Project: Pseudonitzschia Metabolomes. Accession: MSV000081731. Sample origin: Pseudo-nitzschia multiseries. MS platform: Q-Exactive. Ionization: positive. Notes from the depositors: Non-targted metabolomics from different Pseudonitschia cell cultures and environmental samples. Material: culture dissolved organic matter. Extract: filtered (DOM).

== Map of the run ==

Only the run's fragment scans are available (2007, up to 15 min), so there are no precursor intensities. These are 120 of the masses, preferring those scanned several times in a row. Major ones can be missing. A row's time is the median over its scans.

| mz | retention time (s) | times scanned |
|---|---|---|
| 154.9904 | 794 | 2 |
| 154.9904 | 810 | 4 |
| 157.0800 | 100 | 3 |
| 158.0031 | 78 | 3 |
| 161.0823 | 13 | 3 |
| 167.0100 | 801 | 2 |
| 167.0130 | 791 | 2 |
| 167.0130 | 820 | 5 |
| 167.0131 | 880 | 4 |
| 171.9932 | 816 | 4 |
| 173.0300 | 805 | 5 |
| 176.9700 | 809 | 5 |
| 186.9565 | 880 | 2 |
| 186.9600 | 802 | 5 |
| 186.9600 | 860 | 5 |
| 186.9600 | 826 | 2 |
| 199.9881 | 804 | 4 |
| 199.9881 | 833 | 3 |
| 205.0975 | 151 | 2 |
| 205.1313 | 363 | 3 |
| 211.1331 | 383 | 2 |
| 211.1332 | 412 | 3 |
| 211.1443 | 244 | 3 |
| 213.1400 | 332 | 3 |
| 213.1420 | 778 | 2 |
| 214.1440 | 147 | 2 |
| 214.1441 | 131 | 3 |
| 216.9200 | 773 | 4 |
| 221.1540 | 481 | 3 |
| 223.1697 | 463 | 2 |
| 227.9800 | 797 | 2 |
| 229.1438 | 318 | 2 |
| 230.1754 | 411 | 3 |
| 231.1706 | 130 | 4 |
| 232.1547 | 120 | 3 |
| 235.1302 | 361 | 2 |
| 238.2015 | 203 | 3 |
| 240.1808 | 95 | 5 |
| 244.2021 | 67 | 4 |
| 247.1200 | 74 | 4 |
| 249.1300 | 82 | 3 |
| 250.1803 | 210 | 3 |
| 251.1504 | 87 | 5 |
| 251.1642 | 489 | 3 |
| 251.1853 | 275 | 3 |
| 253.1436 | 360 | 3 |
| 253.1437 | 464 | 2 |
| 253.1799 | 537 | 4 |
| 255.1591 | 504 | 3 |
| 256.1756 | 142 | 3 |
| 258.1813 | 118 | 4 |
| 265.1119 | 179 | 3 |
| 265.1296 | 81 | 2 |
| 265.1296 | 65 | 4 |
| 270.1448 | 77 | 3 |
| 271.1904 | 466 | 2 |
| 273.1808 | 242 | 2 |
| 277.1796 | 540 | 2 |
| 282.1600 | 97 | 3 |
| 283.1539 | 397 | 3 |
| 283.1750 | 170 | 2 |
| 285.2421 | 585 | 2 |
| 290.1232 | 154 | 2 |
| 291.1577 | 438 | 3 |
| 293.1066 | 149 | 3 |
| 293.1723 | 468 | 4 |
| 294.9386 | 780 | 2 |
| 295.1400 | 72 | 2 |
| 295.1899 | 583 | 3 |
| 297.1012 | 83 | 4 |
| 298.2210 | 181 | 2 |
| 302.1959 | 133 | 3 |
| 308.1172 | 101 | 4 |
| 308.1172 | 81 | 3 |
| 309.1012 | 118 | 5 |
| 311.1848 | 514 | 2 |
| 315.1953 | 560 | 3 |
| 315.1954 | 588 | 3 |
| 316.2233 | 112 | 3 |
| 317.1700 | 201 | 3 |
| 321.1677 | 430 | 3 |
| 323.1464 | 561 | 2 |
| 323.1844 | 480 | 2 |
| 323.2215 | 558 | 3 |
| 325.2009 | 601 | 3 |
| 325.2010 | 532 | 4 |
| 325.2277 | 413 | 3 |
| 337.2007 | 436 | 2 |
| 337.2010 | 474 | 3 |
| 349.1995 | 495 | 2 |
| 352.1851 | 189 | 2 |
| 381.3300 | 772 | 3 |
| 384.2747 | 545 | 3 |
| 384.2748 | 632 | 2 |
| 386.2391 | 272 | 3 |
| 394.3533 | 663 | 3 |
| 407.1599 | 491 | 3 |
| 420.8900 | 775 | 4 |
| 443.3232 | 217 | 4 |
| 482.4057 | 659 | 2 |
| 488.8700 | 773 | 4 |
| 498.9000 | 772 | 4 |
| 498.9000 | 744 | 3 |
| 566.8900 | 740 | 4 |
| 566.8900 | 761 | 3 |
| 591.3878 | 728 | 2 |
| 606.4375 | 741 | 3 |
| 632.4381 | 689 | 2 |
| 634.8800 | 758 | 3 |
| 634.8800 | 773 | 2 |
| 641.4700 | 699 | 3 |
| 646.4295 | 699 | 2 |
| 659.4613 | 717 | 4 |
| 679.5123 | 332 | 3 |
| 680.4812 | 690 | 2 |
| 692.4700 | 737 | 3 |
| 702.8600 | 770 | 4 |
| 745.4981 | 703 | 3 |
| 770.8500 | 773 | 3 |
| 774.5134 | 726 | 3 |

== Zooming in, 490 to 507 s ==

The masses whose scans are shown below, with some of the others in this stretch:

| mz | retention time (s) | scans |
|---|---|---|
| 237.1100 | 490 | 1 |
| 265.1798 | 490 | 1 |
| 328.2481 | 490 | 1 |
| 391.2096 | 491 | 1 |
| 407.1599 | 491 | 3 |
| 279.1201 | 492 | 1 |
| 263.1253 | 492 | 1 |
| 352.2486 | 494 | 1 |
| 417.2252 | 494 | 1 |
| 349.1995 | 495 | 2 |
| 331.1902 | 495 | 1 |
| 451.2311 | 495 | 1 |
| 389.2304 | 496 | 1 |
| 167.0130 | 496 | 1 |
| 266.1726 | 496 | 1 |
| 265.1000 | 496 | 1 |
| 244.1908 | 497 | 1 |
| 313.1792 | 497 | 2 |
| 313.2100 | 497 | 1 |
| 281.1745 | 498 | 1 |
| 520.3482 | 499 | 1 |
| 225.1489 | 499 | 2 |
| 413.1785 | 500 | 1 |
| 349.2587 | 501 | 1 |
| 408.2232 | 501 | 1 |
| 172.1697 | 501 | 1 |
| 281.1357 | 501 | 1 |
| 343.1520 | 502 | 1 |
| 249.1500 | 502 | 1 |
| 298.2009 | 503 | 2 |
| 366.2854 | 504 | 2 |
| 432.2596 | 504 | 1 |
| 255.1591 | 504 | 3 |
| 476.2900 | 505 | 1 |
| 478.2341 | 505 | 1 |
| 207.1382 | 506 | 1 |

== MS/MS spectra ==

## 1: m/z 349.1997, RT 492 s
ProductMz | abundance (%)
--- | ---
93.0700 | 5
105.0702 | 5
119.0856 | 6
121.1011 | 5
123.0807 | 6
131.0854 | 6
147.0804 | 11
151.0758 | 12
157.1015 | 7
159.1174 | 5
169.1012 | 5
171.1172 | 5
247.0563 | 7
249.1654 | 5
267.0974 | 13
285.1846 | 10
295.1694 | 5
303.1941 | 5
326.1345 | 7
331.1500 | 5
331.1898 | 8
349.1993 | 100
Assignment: Mass differences fit H2O to 331.1898, CH2O2 to 303.1941, CH2O2 + H2O to 285.1846. By mass alone: 171.1172 C13H15+, 169.1012 C13H13+, 159.1174 C12H15+, 157.1015 C12H13+, 151.0758 C9H11O2+, 131.0854 C10H11+, 123.0807 C8H11O+, 121.1011 C9H13+, 119.0856 C9H11+, 105.0702 C8H9+, 93.0700 C7H9+.

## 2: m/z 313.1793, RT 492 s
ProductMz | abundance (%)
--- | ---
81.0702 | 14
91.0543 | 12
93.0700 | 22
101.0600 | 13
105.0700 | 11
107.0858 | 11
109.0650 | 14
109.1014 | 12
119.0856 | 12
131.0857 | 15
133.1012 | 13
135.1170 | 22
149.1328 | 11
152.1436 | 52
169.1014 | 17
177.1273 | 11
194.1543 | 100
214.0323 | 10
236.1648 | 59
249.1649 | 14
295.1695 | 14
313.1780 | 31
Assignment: Ion formula probably C20H25O3+. This scan alone may not settle the call. Estimated probability 0.81.
Assigned peaks:
  313.1780 precursor
  295.1695 C20H23O2+ (loss of H2O)
  249.1649 C19H21+ (loss of CH2O2 + H2O)
  177.1273 C12H17O+
  169.1014 C13H13+
  149.1328 C11H17+
  135.1170 C10H15+
  133.1012 C10H13+
  131.0857 C10H11+
  119.0856 C9H11+
  109.1014 C8H13+
  109.0650 C7H9O+
  107.0858 C8H11+
  105.0700 C8H9+
  101.0600 C5H9O2+
  93.0700 C7H9+
  91.0543 C7H7+
  81.0702 C6H9+

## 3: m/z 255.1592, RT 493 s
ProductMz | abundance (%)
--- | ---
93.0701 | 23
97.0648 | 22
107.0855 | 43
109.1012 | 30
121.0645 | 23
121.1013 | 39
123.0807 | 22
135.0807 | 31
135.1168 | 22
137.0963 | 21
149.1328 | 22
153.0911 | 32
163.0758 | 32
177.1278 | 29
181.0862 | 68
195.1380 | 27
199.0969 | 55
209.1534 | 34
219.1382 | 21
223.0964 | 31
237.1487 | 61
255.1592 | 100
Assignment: Ion formula C14H23O4+; adduct and structure open. Estimated probability 1.00.
Assigned peaks:
  255.1592 precursor
  237.1487 C14H21O3+ (loss of H2O)
  219.1382 C14H19O2+ (loss of 2 H2O)
  209.1534 C13H21O2+ (loss of CH2O2)
  199.0969 C10H15O4+ (loss of C4H8)
  195.1380 C12H19O2+ (loss of C2H4O2)
  181.0862 C10H13O3+ (loss of C4H10O)
  177.1278 C12H17O+ (loss of C2H6O3)
  153.0911 C9H13O2+
  149.1328 C11H17+
  137.0963 C9H13O+
  135.1168 C10H15+
  135.0807 C9H11O+
  123.0807 C8H11O+
  121.1013 C9H13+
  121.0645 C8H9O+
  109.1012 C8H13+
  107.0855 C8H11+
  97.0648 C6H9O+
  93.0701 C7H9+

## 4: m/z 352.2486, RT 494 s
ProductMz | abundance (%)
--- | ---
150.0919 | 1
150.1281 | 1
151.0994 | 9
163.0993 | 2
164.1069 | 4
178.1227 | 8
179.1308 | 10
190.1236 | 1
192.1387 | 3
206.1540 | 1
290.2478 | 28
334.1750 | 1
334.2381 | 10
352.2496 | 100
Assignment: Ion formula C20H34NO4+; adduct and structure open. Estimated probability 1.00.
Assigned peaks:
  352.2496 precursor
  334.2381 C20H32NO3+ (loss of H2O)
  290.2478 C19H32NO+ (loss of CH2O3)
  192.1387 C12H18NO+
  179.1308 C11H17NO+•
  178.1227 C11H16NO+
  164.1069 C10H14NO+
  151.0994 C9H13NO+•
  150.1281 C10H16N+

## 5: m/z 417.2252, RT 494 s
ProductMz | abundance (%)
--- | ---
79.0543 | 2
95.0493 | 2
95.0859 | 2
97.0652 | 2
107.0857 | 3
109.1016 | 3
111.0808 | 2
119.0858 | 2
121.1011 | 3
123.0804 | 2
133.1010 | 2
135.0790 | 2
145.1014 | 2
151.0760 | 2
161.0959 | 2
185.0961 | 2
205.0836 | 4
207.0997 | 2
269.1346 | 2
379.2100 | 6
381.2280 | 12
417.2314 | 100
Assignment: By mass alone: 151.0760 C9H11O2+, 145.1014 C11H13+, 133.1010 C10H13+, 123.0804 C8H11O+, 121.1011 C9H13+, 119.0858 C9H11+, 111.0808 C7H11O+, 109.1016 C8H13+, 107.0857 C8H11+, 97.0652 C6H9O+, 95.0859 C7H11+, 95.0493 C6H7O+, 79.0543 C6H7+. Formula candidates: C22H34NaO6+, score 0.22.

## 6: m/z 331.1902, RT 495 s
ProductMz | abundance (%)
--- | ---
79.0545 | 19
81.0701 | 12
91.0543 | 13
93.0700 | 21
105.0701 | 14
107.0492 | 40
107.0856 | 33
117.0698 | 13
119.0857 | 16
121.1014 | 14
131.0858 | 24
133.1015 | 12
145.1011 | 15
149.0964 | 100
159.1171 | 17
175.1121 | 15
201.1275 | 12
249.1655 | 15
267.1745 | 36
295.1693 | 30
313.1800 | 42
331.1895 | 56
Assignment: Level 3: related to the [M+H]+ ion of 5-[2-(furan-3-yl)ethyl]-8a-(hydroxymethyl)-5,6-dimethyl-3,4,4a,6,7,8-hexahydronaphthalene-1-carboxylic acid, CC1CCC2(CO)C(C(=O)O)=CCCC2C1(C)CCc1ccoc1, with -H2 (-2.0157 Da). Formula C20H26O4, [M+H]+. Likely change: two fewer hydrogens (one more ring or double bond). The formula is firmer than the structure.
Assigned peaks:
  331.1895 precursor
  313.1800 C20H25O3+ (loss of H2O)
  295.1693 C20H23O2+ (loss of 2 H2O)
  267.1745 C19H23O+ (loss of CH2O2 + H2O)
  159.1171 C12H15+
  149.0964 C10H13O+
  145.1011 C11H13+
  133.1015 C10H13+
  131.0858 C10H11+
  121.1014 C9H13+
  119.0857 C9H11+
  117.0698 C9H9+
  107.0856 C8H11+
  107.0492 C7H7O+
  105.0701 C8H9+
  93.0700 C7H9+
  91.0543 C7H7+
  81.0701 C6H9+
  79.0545 C6H7+

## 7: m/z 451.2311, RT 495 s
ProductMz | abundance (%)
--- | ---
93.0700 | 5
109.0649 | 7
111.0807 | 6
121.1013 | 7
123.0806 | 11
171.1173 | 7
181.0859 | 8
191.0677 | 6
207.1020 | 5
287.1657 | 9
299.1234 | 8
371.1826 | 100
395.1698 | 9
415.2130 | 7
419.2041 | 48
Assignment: Mass differences fit CH4O to 419.2041. By mass alone: 171.1173 C13H15+, 123.0806 C8H11O+, 121.1013 C9H13+, 111.0807 C7H11O+, 109.0649 C7H9O+, 93.0700 C7H9+.

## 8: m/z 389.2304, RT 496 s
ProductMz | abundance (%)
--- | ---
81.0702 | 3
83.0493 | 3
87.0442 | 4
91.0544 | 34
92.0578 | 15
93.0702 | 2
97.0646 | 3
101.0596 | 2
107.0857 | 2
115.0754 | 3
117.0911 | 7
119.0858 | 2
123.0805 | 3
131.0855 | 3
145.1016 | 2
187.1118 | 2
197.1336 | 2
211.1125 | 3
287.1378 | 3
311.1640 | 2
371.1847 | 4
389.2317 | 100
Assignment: Likely formula C21H34O5 ([M+Na]+, ion C21H34NaO5+). Estimated probability 0.74.
Candidates for C21H34O5 [M+Na]+, with the chance of each:
  CC12CCC(O)CC1CCC1C2C(O)CC2(C)C1CCC2(O)C(=O)CO: 10%
  other: 90%
Assigned peaks:
  389.2317 precursor
  211.1125 C15H15O+
  197.1336 C15H17+
  187.1118 C13H15O+
  145.1016 C11H13+
  131.0855 C10H11+
  123.0805 C8H11O+
  119.0858 C9H11+
  117.0911 C6H13O2+
  115.0754 C6H11O2+
  107.0857 C8H11+
  101.0596 C5H9O2+
  97.0646 C6H9O+
  93.0702 C7H9+
  91.0544 C7H7+
  87.0442 C4H7O2+
  83.0493 C5H7O+
  81.0702 C6H9+

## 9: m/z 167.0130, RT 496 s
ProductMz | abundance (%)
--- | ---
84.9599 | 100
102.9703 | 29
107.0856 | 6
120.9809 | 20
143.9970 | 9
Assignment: Reads as inorganic or metal-containing ion. Estimated probability 0.80.

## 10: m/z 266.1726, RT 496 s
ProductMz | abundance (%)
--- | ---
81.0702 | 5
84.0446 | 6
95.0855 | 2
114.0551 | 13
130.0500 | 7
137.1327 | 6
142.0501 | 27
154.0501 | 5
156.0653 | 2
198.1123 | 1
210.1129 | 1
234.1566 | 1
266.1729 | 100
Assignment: Ion formula C13H25NNaO3+; adduct and structure open. Another ion of the same compound would help confirm this. Estimated probability 0.98.
Assigned peaks:
  266.1729 precursor
  137.1327 C10H17+
  130.0500 C5H8NO3+
  114.0551 C5H8NO2+
  95.0855 C7H11+
  84.0446 C4H6NO+
  81.0702 C6H9+

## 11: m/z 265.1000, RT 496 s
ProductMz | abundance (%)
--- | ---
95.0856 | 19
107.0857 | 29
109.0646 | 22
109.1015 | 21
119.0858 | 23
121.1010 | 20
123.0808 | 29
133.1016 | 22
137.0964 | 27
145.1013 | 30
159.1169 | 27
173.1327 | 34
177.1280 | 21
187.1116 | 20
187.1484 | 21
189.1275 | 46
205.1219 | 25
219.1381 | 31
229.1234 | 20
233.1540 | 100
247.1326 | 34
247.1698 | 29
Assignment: Mass differences fit HCl to 229.1234. By mass alone: 173.1327 C13H17+, 159.1169 C12H15+, 145.1013 C11H13+, 137.0964 C9H13O+, 133.1016 C10H13+, 123.0808 C8H11O+, 121.1010 C9H13+, 119.0858 C9H11+, 109.1015 C8H13+, 109.0646 C7H9O+, 107.0857 C8H11+, 95.0856 C7H11+.

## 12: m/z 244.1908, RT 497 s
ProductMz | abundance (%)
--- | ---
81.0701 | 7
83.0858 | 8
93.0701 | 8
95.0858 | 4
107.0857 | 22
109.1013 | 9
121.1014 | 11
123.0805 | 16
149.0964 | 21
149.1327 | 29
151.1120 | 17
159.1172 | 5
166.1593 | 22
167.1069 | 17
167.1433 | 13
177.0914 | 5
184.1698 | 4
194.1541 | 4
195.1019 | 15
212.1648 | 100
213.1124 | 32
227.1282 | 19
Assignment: Ion formula C13H26NO3+; adduct and structure open. Estimated probability 1.00.
Assigned peaks:
  212.1648 C12H22NO2+ (loss of CH4O)
  184.1698 C11H22NO+ (loss of C2H4O2)
  167.1433 C11H19O+ (loss of C2H7NO2)
  167.1069 C10H15O2+
  166.1593 C11H20N+ (loss of C2H6O3)
  159.1172 C12H15+
  151.1120 C10H15O+
  149.1327 C11H17+
  149.0964 C10H13O+
  123.0805 C8H11O+
  121.1014 C9H13+
  109.1013 C8H13+
  107.0857 C8H11+
  95.0858 C7H11+
  93.0701 C7H9+
  83.0858 C6H11+
  81.0701 C6H9+

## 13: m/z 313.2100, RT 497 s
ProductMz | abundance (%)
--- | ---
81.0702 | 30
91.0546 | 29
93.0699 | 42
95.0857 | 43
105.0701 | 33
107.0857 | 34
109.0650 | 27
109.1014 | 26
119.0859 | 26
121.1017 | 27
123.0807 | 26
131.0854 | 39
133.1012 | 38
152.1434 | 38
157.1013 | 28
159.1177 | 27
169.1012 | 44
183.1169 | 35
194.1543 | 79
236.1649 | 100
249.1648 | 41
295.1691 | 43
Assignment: By mass alone: 109.1014 C8H13+, 109.0650 C7H9O+, 107.0857 C8H11+, 105.0701 C8H9+, 95.0857 C7H11+, 93.0699 C7H9+, 91.0546 C7H7+, 81.0702 C6H9+.

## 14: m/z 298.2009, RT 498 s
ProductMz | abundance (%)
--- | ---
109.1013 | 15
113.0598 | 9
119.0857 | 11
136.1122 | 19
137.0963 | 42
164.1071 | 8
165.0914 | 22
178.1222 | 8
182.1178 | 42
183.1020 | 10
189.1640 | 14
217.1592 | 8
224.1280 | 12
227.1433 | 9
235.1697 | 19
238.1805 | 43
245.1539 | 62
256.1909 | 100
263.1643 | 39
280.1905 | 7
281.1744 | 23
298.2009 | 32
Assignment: Ion formula probably C16H28NO4+. Estimated probability 0.81.
Assigned peaks:
  298.2009 precursor
  281.1744 C16H25O4+ (loss of NH3)
  280.1905 C16H26NO3+ (loss of H2O)
  263.1643 C16H23O3+ (loss of H2O + NH3)
  256.1909 C14H26NO3+ (loss of C2H2O)
  245.1539 C16H21O2+ (loss of 2 H2O + NH3)
  238.1805 C14H24NO2+ (loss of C2H4O2)
  235.1697 C15H23O2+ (loss of CH5NO2)
  227.1433 C16H19O+
  224.1280 C12H18NO3+ (loss of C4H10O)
  217.1592 C15H21O+
  189.1640 C14H21+
  183.1020 C10H15O3+
  182.1178 C10H16NO2+
  178.1222 C11H16NO+
  165.0914 C10H13O2+
  164.1071 C10H14NO+
  137.0963 C9H13O+
  136.1122 C9H14N+
  119.0857 C9H11+
  113.0598 C6H9O2+
  109.1013 C8H13+

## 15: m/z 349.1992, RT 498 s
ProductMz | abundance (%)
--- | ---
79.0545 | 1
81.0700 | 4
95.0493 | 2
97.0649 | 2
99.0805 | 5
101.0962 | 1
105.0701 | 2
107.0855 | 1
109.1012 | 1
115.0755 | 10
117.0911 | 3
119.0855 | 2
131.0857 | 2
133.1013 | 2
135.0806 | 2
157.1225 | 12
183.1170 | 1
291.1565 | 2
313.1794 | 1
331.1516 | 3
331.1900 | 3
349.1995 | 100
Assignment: Ion formula probably C18H30NaO5+. Another ion of the same compound would help confirm this. Estimated probability 0.74.
Assigned peaks:
  349.1995 precursor
  291.1565 C15H24NaO4+ (loss of C3H6O)
  183.1170 C14H15+
  157.1225 C9H17O2+
  135.0806 C9H11O+
  133.1013 C10H13+
  131.0857 C10H11+
  119.0855 C9H11+
  117.0911 C6H13O2+
  115.0755 C6H11O2+
  109.1012 C8H13+
  107.0855 C8H11+
  105.0701 C8H9+
  101.0962 C6H13O+
  99.0805 C6H11O+
  97.0649 C6H9O+
  95.0493 C6H7O+
  81.0700 C6H9+
  79.0545 C6H7+

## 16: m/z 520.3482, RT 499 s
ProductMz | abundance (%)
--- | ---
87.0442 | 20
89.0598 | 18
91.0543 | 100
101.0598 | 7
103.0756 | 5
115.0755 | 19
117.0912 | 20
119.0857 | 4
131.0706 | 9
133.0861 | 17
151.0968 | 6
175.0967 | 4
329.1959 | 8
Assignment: Ion formula probably C26H50NO9+. The call may need more than this one scan. Estimated probability 0.57.
Assigned peaks:
  329.1959 C17H29O6+
  175.0967 C8H15O4+
  151.0968 C6H15O4+
  133.0861 C6H13O3+
  131.0706 C6H11O3+
  117.0912 C6H13O2+
  115.0755 C6H11O2+
  103.0756 C5H11O2+
  101.0598 C5H9O2+
  91.0543 C7H7+
  89.0598 C4H9O2+
  87.0442 C4H7O2+

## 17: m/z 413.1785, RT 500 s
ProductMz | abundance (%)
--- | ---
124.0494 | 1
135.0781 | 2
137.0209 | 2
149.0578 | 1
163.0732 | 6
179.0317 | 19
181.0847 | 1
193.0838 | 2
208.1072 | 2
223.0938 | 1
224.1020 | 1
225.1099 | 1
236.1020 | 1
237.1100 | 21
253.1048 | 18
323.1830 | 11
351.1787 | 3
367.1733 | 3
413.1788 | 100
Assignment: Ion formula probably C18H30NaO9+. Estimated probability 0.51.
Assigned peaks:
  413.1788 precursor
  367.1733 C17H28NaO7+ (loss of CH2O2)
  351.1787 C17H28NaO6+ (loss of CH2O3)
  323.1830 C16H28NaO5+ (loss of C2H2O4)
  253.1048 C11H18NaO5+
  237.1100 C11H18NaO4+
  223.0938 C10H16NaO4+
  193.0838 C9H14NaO3+
  181.0847 C8H14NaO3+
  179.0317 C7H8NaO4+
  163.0732 C8H12NaO2+
  137.0209 C5H6NaO3+
  135.0781 C7H12NaO+

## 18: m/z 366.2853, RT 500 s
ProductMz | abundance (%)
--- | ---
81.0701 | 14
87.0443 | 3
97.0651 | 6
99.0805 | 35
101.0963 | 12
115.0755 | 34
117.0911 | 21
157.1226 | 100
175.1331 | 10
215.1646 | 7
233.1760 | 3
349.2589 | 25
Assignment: Likely formula C18H36O6 ([M+NH4]+, ion C18H40NO6+). Estimated probability 0.96.
Candidates for C18H36O6 [M+NH4]+, with the chance of each:
  C=CCOCC(C)OCC(C)OCC(C)OCC(C)OCC(C)O: 17%
  CC1COC(C)COC(C)COC(C)COC(C)COC(C)CO1: 11%
  1,5,9,13,17,21-hexaoxacyclotetracosane, C1COCCCOCCCOCCCOCCCOCCCOC1: 7%
  C=CCOC(C)COC(C)COC(C)COC(C)COC(C)CO: 4%
  other: 61%
Assigned peaks:
  349.2589 C18H37O6+ (loss of NH3)
  175.1331 C9H19O3+
  157.1226 C9H17O2+
  117.0911 C6H13O2+
  115.0755 C6H11O2+
  101.0963 C6H13O+
  99.0805 C6H11O+
  97.0651 C6H9O+
  81.0701 C6H9+

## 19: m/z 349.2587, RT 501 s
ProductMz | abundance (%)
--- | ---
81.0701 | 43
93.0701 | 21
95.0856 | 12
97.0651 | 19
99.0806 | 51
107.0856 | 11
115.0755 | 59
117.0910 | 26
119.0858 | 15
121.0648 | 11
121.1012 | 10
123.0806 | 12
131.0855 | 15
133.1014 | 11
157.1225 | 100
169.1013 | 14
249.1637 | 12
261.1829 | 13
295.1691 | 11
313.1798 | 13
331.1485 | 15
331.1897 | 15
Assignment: Comes out with scan 18, and together they fit one molecule, C18H36O6, as [M+NH4]+ there and [M+H]+ here. The ion is then C18H37O6+.
Assigned peaks:
  169.1013 C13H13+
  157.1225 C9H17O2+
  133.1014 C10H13+
  131.0855 C10H11+
  123.0806 C8H11O+
  121.1012 C9H13+
  121.0648 C8H9O+
  119.0858 C9H11+
  117.0910 C6H13O2+
  115.0755 C6H11O2+
  107.0856 C8H11+
  99.0806 C6H11O+
  97.0651 C6H9O+
  95.0856 C7H11+
  93.0701 C7H9+
  81.0701 C6H9+

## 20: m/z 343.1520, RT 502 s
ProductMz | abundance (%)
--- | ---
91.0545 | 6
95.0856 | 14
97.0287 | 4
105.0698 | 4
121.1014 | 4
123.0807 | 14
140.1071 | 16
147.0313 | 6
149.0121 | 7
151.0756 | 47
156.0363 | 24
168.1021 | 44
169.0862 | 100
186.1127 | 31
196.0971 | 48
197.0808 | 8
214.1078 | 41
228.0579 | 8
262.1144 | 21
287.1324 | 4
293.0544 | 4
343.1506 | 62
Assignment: By mass alone: 151.0756 C9H11O2+, 140.1071 C8H14NO+, 123.0807 C8H11O+, 95.0856 C7H11+, 91.0545 C7H7+.

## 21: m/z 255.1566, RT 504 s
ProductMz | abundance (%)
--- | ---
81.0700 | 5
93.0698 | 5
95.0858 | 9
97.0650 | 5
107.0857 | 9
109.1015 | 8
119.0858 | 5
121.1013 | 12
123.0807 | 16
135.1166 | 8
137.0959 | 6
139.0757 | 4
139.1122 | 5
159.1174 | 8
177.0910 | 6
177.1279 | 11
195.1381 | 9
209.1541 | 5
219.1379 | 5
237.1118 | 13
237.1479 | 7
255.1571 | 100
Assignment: Unknown.

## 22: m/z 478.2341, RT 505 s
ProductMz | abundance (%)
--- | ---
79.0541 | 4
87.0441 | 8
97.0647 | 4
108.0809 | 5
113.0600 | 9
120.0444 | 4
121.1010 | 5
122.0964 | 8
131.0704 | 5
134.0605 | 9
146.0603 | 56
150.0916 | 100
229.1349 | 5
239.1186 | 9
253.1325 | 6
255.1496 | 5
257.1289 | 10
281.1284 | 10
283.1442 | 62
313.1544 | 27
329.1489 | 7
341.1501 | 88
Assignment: Ion formula C27H32N3O5+; adduct and structure open. Estimated probability 0.94.
Assigned peaks:
  341.1501 C19H21N2O4+
  329.1489 C18H21N2O4+
  313.1544 C18H21N2O3+
  283.1442 C17H19N2O2+
  281.1284 C17H17N2O2+
  257.1289 C15H17N2O2+
  255.1496 C16H19N2O+
  239.1186 C15H15N2O+
  150.0916 C9H12NO+
  146.0603 C9H8NO+
  134.0605 C8H8NO+
  131.0704 C6H11O3+
  122.0964 C8H12N+
  121.1010 C9H13+
  120.0444 C7H6NO+
  113.0600 C6H9O2+
  108.0809 C7H10N+
  97.0647 C6H9O+
  87.0441 C4H7O2+
  79.0541 C6H7+

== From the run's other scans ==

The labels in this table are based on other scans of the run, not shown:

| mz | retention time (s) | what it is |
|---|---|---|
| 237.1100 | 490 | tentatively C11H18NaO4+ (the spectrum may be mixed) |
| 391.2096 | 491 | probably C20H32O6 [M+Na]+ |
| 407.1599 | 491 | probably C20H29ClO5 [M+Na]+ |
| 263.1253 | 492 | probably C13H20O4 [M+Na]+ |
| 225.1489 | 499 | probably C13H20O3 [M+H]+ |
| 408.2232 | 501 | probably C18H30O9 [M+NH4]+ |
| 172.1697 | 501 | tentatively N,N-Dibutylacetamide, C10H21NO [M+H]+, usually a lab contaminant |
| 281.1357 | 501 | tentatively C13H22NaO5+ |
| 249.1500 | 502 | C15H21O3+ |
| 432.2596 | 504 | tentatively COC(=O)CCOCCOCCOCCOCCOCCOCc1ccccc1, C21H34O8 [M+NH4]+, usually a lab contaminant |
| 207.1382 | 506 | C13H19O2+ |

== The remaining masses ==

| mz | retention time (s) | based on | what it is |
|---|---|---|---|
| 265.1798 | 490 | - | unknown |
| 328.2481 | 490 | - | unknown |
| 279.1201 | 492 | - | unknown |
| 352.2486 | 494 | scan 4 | C20H34NO4+ |
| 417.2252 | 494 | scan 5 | unknown |
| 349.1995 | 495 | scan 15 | tentatively C18H30NaO5+ |
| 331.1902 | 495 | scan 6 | probably C20H26O4 [M+H]+ |
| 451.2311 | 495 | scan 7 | unknown |
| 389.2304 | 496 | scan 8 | probably C21H34O5 [M+Na]+ |
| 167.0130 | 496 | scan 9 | probably an inorganic or metal-containing ion |
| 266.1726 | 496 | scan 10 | probably C13H25NNaO3+ |
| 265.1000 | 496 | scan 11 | unknown |
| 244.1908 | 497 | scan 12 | C13H26NO3+ |
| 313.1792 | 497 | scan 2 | tentatively C20H25O3+ |
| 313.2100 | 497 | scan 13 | unknown |
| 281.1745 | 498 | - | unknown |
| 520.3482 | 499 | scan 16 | tentatively C26H50NO9+ |
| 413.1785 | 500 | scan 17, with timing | probably [M+Na]+ of the molecule that gives 408.2232 (C18H30O9) |
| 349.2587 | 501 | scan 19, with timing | probably [M+H]+ of the molecule that gives 366.2854 (C18H36O6) |
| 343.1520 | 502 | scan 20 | unknown |
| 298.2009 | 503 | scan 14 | tentatively C16H28NO4+ |
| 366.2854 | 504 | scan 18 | probably C18H36O6 [M+NH4]+ |
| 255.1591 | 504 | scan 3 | C14H23O4+ |
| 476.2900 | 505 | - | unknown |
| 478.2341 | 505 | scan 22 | C27H32N3O5+ |

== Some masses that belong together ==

- At 501 s, 2 masses probably come from one molecule, C18H30O9: 408.2232 [M+NH4]+ and 413.1785 [M+Na]+.
- At 504 s, 2 masses probably come from one molecule, C18H36O6: 366.2854 [M+NH4]+ and 349.2587 [M+H]+.